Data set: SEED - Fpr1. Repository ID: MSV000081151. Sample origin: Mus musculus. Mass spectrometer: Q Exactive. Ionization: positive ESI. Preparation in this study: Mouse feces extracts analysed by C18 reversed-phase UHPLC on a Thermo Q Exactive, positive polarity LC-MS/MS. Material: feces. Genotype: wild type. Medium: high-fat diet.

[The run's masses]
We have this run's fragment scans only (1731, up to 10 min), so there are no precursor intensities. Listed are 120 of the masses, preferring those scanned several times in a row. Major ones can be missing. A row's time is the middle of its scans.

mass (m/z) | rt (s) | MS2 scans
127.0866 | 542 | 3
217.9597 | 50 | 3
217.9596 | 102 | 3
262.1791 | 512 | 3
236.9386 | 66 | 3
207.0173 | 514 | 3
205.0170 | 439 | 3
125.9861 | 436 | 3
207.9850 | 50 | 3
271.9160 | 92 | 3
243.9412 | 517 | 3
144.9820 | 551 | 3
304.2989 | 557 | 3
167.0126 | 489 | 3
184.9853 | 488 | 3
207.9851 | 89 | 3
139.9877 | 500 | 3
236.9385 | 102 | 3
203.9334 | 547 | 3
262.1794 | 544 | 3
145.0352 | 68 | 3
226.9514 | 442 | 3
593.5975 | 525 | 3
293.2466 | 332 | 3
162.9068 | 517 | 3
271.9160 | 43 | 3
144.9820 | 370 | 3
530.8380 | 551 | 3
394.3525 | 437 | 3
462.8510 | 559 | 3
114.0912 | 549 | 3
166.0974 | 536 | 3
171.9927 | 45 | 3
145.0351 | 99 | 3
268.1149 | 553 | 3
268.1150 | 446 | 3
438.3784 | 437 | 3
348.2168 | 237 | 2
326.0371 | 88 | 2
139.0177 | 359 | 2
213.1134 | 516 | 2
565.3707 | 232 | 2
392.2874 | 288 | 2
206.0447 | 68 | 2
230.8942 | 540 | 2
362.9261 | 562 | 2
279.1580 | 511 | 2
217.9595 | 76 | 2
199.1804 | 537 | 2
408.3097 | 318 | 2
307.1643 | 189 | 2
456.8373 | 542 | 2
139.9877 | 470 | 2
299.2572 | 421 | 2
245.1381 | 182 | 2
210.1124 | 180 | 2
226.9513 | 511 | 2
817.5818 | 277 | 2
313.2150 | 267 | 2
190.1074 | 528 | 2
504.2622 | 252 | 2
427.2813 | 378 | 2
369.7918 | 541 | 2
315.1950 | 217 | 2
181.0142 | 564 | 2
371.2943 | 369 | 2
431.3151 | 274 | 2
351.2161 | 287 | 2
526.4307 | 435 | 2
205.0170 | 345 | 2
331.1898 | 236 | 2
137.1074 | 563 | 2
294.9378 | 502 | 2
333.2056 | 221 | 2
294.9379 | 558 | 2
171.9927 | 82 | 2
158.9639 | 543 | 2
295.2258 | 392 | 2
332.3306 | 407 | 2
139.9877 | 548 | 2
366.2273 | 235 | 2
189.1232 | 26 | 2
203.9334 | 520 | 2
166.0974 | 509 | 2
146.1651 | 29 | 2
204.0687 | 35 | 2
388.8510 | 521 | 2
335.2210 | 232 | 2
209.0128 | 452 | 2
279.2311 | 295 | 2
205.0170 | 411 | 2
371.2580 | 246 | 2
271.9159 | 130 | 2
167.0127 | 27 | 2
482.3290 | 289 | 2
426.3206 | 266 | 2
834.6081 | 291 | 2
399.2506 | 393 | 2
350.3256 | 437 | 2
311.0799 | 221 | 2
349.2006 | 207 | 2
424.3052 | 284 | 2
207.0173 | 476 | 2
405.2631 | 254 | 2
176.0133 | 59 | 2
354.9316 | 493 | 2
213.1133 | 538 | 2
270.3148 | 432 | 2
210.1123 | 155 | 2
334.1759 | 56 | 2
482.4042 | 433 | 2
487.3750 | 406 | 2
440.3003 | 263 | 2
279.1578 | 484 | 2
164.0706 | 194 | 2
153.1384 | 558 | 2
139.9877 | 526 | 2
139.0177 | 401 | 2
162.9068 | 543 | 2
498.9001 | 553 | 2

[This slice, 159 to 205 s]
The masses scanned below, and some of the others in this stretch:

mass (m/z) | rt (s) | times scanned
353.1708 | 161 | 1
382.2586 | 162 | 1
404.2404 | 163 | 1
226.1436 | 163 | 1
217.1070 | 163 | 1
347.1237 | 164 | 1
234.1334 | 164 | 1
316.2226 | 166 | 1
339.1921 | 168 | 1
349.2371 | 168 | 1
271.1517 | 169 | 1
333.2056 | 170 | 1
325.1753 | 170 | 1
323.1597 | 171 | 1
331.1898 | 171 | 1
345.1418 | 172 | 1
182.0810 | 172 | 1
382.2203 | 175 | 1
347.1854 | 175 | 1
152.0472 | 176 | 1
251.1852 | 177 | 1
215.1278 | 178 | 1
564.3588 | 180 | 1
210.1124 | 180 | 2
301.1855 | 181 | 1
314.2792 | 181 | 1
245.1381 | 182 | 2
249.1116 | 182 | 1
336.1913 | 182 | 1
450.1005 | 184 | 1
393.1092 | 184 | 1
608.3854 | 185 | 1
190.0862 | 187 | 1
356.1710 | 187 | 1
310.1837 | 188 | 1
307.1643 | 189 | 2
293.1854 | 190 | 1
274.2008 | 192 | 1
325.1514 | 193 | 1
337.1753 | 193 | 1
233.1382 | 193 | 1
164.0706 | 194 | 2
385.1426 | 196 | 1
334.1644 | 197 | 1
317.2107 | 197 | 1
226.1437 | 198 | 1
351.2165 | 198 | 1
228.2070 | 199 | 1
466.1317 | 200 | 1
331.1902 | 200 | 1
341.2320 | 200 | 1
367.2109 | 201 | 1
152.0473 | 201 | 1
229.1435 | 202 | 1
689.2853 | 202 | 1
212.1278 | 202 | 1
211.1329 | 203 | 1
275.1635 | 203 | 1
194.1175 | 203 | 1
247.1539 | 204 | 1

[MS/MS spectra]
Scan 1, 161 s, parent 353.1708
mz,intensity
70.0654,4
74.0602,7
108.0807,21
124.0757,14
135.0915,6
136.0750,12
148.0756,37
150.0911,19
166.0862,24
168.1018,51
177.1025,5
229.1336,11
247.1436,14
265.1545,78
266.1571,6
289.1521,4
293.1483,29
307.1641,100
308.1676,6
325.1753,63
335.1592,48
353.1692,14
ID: C17H25N2O6+ fits the precursor's mass; [M+H]+ of C17H24N2O6. Structure not assigned.
Peak formulas, by exact mass:
  353.1692 C17H25N2O6+ (precursor)
  335.1592 C17H23N2O5+
  325.1753 C16H25N2O5+
  307.1641 C16H23N2O4+
  293.1483 C15H21N2O4+
  265.1545 C14H21N2O3+
  247.1436 C14H19N2O2+
  229.1336 C14H17N2O+
  177.1025 C10H13N2O+
  168.1018 C9H14NO2+
  166.0862 C9H12NO2+
  150.0911 C9H12NO+
  148.0756 C9H10NO+
  136.0750 C8H10NO+
  135.0915 C8H11N2+
  124.0757 C7H10NO+
  108.0807 C7H10N+
  74.0602 C3H8NO+
  70.0654 C4H8N+

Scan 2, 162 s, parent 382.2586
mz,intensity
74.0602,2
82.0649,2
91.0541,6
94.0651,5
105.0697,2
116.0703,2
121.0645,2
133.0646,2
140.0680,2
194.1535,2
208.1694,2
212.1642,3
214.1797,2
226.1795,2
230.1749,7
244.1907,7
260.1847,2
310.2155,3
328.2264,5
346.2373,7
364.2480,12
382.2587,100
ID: Ion C21H36NO5+, likely [M+H]+ of C21H35NO5; structure open. Estimated probability 0.98.
Peak formulas, by exact mass:
  382.2587 C21H36NO5+ (precursor)
  364.2480 C21H34NO4+
  346.2373 C21H32NO3+
  328.2264 C21H30NO2+
  310.2155 C21H28NO+
  260.1847 C13H26NO4+
  244.1907 C13H26NO3+
  230.1749 C12H24NO3+
  226.1795 C13H24NO2+
  214.1797 C12H24NO2+
  212.1642 C12H22NO2+
  208.1694 C13H22NO+
  194.1535 C12H20NO+
  133.0646 C9H9O+
  121.0645 C8H9O+
  116.0703 C5H10NO2+
  105.0697 C8H9+
  94.0651 C6H8N+
  91.0541 C7H7+
  82.0649 C5H8N+
  74.0602 C3H8NO+

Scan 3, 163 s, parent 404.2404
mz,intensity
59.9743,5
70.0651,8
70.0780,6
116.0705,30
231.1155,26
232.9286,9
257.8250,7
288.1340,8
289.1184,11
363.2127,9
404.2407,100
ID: Appears at about the same time as scan 2, and the two masses fit one molecule, C21H35NO5, as [M+H]+ there and [M+Na]+ here. That would make the ion C21H35NNaO5+.
Peak formulas, by exact mass:
  404.2407 C21H35NNaO5+ (precursor)
  363.2127 C19H32NaO5+
  288.1340 C15H21NaO4+•
  116.0705 C5H10NO2+
  70.0651 C4H8N+

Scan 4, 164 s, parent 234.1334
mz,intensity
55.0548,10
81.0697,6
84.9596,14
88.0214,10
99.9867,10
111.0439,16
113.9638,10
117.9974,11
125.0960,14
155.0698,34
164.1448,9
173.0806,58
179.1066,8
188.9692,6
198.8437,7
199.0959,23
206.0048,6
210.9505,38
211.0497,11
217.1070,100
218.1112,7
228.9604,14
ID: [M+NH4]+ of C10H16O5; best candidate, uncertain: Lactone G (AA-DEG), O=C1CCCCC(=O)OCCOCCO1. Estimated probability 0.59.
Structure candidates for C10H16O5 [M+NH4]+, most likely first:
  Lactone G (AA-DEG), O=C1CCCCC(=O)OCCOCCO1, p=0.59
  something else, p=0.41
Peak formulas, by exact mass:
  217.1070 C10H17O5+
  199.0959 C10H15O4+
  173.0806 C8H13O4+
  155.0698 C8H11O3+
  125.0960 C8H13O+
  111.0439 C6H7O2+
  81.0697 C6H9+
  55.0548 C4H7+

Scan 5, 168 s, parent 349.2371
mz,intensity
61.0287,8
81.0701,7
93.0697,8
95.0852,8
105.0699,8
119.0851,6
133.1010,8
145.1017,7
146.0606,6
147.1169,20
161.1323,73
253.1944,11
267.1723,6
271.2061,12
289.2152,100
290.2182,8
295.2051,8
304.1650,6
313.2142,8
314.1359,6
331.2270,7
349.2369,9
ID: The ion is C21H33O4+. Estimated probability 1.00.
Peak formulas, by exact mass:
  349.2369 C21H33O4+ (precursor)
  331.2270 C21H31O3+
  295.2051 C21H27O+
  289.2152 C19H29O2+
  271.2061 C19H27O+
  253.1944 C19H25+
  161.1323 C12H17+
  147.1169 C11H15+
  145.1017 C11H13+
  133.1010 C10H13+
  119.0851 C9H11+
  105.0699 C8H9+
  95.0852 C7H11+
  93.0697 C7H9+
  81.0701 C6H9+
  61.0287 C2H5O2+

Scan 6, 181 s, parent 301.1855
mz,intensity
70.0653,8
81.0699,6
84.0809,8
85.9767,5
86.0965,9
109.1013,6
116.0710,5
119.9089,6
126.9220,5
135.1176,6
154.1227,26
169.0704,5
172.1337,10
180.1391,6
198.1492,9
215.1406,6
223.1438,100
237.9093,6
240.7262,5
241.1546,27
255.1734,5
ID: Fragments with one fitting formula: 172.1337 C9H18NO2+, 154.1227 C9H16NO+, 116.0710 C5H10NO2+, 86.0965 C5H12N+, 84.0809 C5H10N+, 81.0699 C6H9+, 70.0653 C4H8N+. Formula: undetermined. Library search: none.

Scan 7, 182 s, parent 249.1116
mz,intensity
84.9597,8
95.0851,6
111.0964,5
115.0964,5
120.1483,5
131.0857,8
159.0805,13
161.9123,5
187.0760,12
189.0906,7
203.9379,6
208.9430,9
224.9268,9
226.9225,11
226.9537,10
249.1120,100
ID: Ion formula probably C14H17O4+.

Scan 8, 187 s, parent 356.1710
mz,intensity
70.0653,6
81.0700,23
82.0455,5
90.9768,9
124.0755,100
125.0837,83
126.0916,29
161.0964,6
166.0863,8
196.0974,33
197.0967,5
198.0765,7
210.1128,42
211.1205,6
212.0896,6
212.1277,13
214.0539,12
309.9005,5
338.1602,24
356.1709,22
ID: The ion is C17H26NO7+. Estimated probability 0.97.
Peak formulas, by exact mass:
  356.1709 C17H26NO7+ (precursor)
  338.1602 C17H24NO6+
  212.1277 C11H18NO3+
  210.1128 C11H16NO3+
  198.0765 C9H12NO4+
  197.0967 C14H13O+
  196.0974 C10H14NO3+
  166.0863 C9H12NO2+
  161.0964 C11H13O+
  126.0916 C7H12NO+
  124.0755 C7H10NO+
  81.0700 C6H9+
  70.0653 C4H8N+

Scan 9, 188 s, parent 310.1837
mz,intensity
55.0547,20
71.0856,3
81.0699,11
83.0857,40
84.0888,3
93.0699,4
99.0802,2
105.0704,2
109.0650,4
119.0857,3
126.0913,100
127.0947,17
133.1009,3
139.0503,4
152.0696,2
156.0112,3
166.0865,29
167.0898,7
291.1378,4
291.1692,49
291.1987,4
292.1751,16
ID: Fragments with one fitting formula: 166.0865 C9H12NO2+, 126.0913 C7H12NO+, 83.0857 C6H11+, 81.0699 C6H9+, 55.0547 C4H7+. Formula: undetermined. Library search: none.

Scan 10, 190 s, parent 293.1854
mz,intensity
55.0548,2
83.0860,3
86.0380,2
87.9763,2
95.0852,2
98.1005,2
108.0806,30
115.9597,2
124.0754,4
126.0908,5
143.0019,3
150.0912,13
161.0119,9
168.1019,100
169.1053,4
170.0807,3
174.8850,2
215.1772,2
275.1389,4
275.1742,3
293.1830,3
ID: The ion is C16H25N2O3+. Estimated probability 0.98.
Peak formulas, by exact mass:
  293.1830 C16H25N2O3+ (precursor)
  168.1019 C9H14NO2+
  150.0912 C9H12NO+
  126.0908 C7H12NO+
  108.0806 C7H10N+

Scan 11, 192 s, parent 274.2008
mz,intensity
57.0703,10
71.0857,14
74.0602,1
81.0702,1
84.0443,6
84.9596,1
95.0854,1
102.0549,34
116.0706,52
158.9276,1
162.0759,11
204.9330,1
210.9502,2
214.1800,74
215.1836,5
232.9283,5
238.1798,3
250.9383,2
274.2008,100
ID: Ion C14H28NO4+, likely [M+H]+ of C14H27NO4; structure open. Estimated probability 0.89. Likely class: Carboxylic acids and derivatives.
Peak formulas, by exact mass:
  274.2008 C14H28NO4+ (precursor)
  214.1800 C12H24NO2+
  162.0759 C6H12NO4+
  116.0706 C5H10NO2+
  102.0549 C4H8NO2+
  84.0443 C4H6NO+
  71.0857 C5H11+
  57.0703 C4H9+

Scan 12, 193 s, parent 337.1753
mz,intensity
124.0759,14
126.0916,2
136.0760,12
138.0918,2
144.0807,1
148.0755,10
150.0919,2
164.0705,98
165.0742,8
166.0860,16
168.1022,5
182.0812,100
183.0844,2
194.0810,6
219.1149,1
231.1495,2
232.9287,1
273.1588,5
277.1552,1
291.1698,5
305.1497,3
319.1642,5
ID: Ion C17H25N2O5+, likely [M+H]+ of C17H24N2O5; structure open. Estimated probability 0.79.
Peak formulas, by exact mass:
  319.1642 C17H23N2O4+
  291.1698 C16H23N2O3+
  273.1588 C16H21N2O2+
  194.0810 C10H12NO3+
  182.0812 C9H12NO3+
  168.1022 C9H14NO2+
  166.0860 C9H12NO2+
  164.0705 C9H10NO2+
  148.0755 C9H10NO+
  136.0760 C8H10NO+
  124.0759 C7H10NO+

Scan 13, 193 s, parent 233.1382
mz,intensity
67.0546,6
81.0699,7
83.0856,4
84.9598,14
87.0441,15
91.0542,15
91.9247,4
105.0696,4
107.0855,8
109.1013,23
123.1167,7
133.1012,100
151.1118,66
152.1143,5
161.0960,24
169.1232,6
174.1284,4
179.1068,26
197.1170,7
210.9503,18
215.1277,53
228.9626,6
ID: Ion C11H21O5+, likely [M+H]+ of C11H20O5; structure open. Estimated probability 0.97.
Structure candidates for C11H20O5 [M+H]+, most likely first:
  3-hydroxyundecanedioic acid, O=C(O)CCCCCCCC(O)CC(=O)O, p=0.45
  something else, p=0.55
Peak formulas, by exact mass:
  215.1277 C11H19O4+
  197.1170 C11H17O3+
  179.1068 C11H15O2+
  169.1232 C10H17O2+
  161.0960 C11H13O+
  151.1118 C10H15O+
  133.1012 C10H13+
  123.1167 C9H15+
  109.1013 C8H13+
  107.0855 C8H11+
  105.0696 C8H9+
  91.0542 C7H7+
  87.0441 C4H7O2+
  81.0699 C6H9+
  67.0546 C5H7+

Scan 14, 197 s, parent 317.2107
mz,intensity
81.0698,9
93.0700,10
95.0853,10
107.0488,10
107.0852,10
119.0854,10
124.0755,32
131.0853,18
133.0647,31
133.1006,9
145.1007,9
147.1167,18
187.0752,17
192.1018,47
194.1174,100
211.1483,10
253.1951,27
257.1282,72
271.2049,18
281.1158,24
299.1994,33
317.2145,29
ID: The ion is C20H29O3+. Much of the strong signal is not assigned to this ion.

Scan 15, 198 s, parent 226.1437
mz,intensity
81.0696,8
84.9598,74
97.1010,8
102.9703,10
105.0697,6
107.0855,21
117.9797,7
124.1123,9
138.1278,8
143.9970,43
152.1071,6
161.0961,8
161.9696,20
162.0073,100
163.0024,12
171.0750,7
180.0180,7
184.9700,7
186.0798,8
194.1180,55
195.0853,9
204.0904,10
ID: Ion formula probably C12H20NO3+. Much of the strong signal is not assigned to this ion.

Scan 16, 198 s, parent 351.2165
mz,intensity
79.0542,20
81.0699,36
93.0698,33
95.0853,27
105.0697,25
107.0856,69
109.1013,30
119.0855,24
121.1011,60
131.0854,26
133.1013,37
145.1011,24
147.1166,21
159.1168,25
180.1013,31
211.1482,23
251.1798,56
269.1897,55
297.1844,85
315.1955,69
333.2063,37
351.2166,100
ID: Level 3: related to the [M+H]+ ion of a known compound, CC(CCC(=O)O)C1CCC2C3C(=O)C(O)C4CC(O)CCC4(C)C3CCC12C, with -C4H8 (-56.0626 Da). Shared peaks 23, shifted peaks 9. Formula C20H30O5, [M+H]+. The scaffold is a hypothesis.
Peak formulas, by exact mass:
  351.2166 C20H31O5+ (precursor)
  333.2063 C20H29O4+
  315.1955 C20H27O3+
  297.1844 C20H25O2+
  269.1897 C19H25O+
  251.1798 C19H23+
  159.1168 C12H15+
  147.1166 C11H15+
  145.1011 C11H13+
  133.1013 C10H13+
  131.0854 C10H11+
  121.1011 C9H13+
  119.0855 C9H11+
  109.1013 C8H13+
  107.0856 C8H11+
  105.0697 C8H9+
  95.0853 C7H11+
  93.0698 C7H9+
  81.0699 C6H9+
  79.0542 C6H7+

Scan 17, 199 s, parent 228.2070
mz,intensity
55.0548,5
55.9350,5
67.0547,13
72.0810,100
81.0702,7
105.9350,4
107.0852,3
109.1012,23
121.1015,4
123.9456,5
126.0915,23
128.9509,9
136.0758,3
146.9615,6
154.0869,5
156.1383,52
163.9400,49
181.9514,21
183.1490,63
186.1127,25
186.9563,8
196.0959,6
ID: Ion formula probably C12H26N3O+. This scan alone may not settle the call. Estimated probability 0.90.
Peak formulas, by exact mass:
  183.1490 C10H19N2O+
  156.1383 C9H18NO+
  126.0915 C7H12NO+
  109.1012 C8H13+
  81.0702 C6H9+
  72.0810 C4H10N+
  67.0547 C5H7+
  55.0548 C4H7+

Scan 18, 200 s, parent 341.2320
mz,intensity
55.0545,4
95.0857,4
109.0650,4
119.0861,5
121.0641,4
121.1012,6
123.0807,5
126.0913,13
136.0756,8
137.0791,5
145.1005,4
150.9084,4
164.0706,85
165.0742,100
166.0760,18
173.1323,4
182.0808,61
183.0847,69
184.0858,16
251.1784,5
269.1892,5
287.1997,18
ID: Ion formula probably C19H33O5+. This ion alone may not settle the call. Much of the strong signal is not assigned to this ion.

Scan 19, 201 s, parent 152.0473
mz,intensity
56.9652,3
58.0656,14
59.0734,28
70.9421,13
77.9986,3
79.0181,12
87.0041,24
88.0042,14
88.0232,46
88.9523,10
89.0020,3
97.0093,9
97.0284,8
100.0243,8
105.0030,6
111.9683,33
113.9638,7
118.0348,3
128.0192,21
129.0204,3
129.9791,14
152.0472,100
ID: Ion formula probably C6H11KNO+. This ion alone may not settle the call. Much of the strong signal is not assigned to this ion.

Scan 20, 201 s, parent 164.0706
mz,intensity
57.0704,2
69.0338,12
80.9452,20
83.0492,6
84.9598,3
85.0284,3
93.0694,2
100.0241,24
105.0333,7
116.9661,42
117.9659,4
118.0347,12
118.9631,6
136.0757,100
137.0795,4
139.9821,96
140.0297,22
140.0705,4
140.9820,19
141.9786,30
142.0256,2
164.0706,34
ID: Ion formula probably C9H10NO2+. This ion alone may not settle the call. Much of the strong signal is not assigned to this ion.

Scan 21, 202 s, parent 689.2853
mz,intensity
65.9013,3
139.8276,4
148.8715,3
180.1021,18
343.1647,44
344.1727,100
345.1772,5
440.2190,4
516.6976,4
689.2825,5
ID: Tentative formulas, best first: C41H41N2O8+, score 0.20. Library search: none.

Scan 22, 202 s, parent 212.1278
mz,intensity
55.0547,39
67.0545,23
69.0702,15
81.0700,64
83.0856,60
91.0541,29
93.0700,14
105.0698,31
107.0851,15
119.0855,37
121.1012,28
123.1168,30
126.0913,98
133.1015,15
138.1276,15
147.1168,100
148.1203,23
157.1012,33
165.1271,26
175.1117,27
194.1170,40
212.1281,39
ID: The ion is C11H18NO3+. Estimated probability 0.98.
Peak formulas, by exact mass:
  212.1281 C11H18NO3+ (precursor)
  194.1170 C11H16NO2+
  138.1276 C9H16N+
  133.1015 C10H13+
  126.0913 C7H12NO+
  123.1168 C9H15+
  121.1012 C9H13+
  119.0855 C9H11+
  107.0851 C8H11+
  105.0698 C8H9+
  93.0700 C7H9+
  91.0541 C7H7+
  83.0856 C6H11+
  81.0700 C6H9+
  69.0702 C5H9+
  67.0545 C5H7+
  55.0547 C4H7+

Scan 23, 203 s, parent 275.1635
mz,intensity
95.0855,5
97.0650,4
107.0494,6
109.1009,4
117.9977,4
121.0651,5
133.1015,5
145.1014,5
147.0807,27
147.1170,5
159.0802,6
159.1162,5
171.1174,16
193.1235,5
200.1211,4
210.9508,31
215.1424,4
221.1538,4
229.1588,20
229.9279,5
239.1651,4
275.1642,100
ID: Ion C17H23O3+, likely [M+H]+ of C17H22O3; structure open. Estimated probability 0.84.
Structure candidates for C17H22O3 [M+H]+, most likely first:
  Podocarpic acid, CC1(C(=O)O)CCCC2(C)c3cc(O)ccc3CCC12, p=0.37
  CC12CCC(=O)C=C1CCC1C2=CCCC1(C)C(=O)O, p=0.06
  CC12CCCC3(OC1=O)C2CC=C1CC(=O)CCC13C, p=0.05
  13-Hydroxy-8,11,13-podocarpatrien-18-oic acid, CC1(C(=O)O)CCCC2(C)c3ccc(O)cc3CCC12, p=0.04
  something else, p=0.48
Peak formulas, by exact mass:
  275.1642 C17H23O3+ (precursor)
  229.1588 C16H21O+
  221.1538 C14H21O2+
  215.1424 C15H19O+
  171.1174 C13H15+
  159.1162 C12H15+
  159.0802 C11H11O+
  147.1170 C11H15+
  147.0807 C10H11O+
  145.1014 C11H13+
  133.1015 C10H13+
  121.0651 C8H9O+
  109.1009 C8H13+
  107.0494 C7H7O+
  97.0650 C6H9O+
  95.0855 C7H11+

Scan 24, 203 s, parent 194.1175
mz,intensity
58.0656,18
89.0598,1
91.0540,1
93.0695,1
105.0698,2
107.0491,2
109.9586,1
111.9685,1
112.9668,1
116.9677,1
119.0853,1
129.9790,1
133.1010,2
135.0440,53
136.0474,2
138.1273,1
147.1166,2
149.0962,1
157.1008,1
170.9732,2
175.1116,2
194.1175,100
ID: [M]+ of C11H16NO2; best candidate, uncertain: (4-carboxyphenyl)methyl-trimethylazanium, C[N+](C)(C)Cc1ccc(C(=O)O)cc1. Estimated probability 0.57.
Structure candidates for C11H16NO2 [M]+, most likely first:
  (4-carboxyphenyl)methyl-trimethylazanium, C[N+](C)(C)Cc1ccc(C(=O)O)cc1, p=0.57
  (3-carboxyphenyl)methyl-trimethylazanium, C[N+](C)(C)Cc1cccc(C(=O)O)c1, p=0.06
  something else, p=0.37
Peak formulas, by exact mass:
  194.1175 C11H16NO2+ (precursor)
  135.0440 C8H7O2+
  107.0491 C7H7O+
  58.0656 C3H8N+

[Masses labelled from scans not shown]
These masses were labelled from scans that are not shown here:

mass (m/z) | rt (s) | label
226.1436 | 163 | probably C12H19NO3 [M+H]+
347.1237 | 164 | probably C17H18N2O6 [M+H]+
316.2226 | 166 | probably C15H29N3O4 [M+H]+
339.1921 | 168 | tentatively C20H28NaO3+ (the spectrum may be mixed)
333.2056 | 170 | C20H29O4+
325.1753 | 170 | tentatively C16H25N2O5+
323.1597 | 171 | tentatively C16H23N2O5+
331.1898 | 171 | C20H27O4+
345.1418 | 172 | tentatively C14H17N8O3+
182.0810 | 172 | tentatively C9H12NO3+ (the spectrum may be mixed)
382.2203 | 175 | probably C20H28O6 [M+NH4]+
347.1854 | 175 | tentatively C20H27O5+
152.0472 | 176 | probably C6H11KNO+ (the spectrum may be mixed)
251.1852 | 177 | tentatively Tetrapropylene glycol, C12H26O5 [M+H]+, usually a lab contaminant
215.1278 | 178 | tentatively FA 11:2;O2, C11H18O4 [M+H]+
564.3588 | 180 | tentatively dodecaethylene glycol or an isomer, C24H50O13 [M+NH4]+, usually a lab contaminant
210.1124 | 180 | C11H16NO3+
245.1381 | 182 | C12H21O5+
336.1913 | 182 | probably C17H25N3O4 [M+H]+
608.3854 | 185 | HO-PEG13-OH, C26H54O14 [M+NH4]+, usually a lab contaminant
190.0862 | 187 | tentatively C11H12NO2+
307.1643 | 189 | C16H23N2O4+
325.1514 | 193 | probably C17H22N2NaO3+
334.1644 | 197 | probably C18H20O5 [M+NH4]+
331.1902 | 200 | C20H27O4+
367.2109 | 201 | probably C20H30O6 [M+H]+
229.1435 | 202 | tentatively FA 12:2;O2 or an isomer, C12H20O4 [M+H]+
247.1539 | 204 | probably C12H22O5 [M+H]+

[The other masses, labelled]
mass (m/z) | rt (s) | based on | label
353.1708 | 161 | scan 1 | probably C17H24N2O6 [M+H]+
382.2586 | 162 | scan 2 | probably C21H35NO5 [M+H]+
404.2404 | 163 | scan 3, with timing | probably [M+Na]+ of the molecule that gives 382.2586 (C21H35NO5)
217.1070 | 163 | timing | probably [M+H]+ of the molecule that gives 234.1334 (tentatively Lactone G (AA-DEG)), usually a lab contaminant
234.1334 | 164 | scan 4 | tentatively Lactone G (AA-DEG), C10H16O5 [M+NH4]+, usually a lab contaminant
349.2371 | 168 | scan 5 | C21H33O4+
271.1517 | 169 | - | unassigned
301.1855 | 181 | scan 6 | unassigned
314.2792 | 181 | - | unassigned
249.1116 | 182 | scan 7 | tentatively C14H17O4+
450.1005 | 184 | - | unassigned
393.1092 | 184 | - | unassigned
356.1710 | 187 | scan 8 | C17H26NO7+
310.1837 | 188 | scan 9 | unassigned
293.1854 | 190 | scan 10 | C16H25N2O3+
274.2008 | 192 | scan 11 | probably C14H27NO4 [M+H]+
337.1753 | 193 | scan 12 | probably C17H24N2O5 [M+H]+
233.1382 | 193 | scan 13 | probably C11H20O5 [M+H]+
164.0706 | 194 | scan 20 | tentatively C9H10NO2+ (the spectrum may be mixed)
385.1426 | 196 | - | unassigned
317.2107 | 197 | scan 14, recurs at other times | probably C20H29O3+ (the spectrum may be mixed) (perhaps background, or a peak's tail)
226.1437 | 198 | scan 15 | tentatively C12H20NO3+ (the spectrum may be mixed)
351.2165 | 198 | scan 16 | probably C20H30O5 [M+H]+
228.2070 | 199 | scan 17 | tentatively C12H26N3O+
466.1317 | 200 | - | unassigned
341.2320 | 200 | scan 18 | tentatively C19H33O5+ (the spectrum may be mixed)
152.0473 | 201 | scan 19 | tentatively C6H11KNO+ (the spectrum may be mixed)
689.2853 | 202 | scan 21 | unassigned
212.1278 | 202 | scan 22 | C11H18NO3+
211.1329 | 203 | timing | probably [M+H-H2O]+ of the molecule that gives 229.1435 (tentatively FA 12:2;O2 or an isomer)
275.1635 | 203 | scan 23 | probably C17H22O3 [M+H]+
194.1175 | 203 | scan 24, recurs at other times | tentatively (4-carboxyphenyl)methyl-trimethylazanium, C11H16NO2 [M]+, usually a lab contaminant (perhaps background, or a peak's tail)

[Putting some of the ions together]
- At 162 s, 2 masses probably come from one molecule, C21H35NO5: 382.2586 [M+H]+ and 404.2404 [M+Na]+.
- At 164 s, 2 masses probably come from one molecule, tentatively Lactone G (AA-DEG) (C10H16O5), usually a lab contaminant: 234.1334 [M+NH4]+ and 217.1070 [M+H]+.
- At 202 s, 2 masses probably come from one molecule, tentatively FA 12:2;O2 or an isomer (C12H20O4): 229.1435 [M+H]+ and 211.1329 [M+H-H2O]+.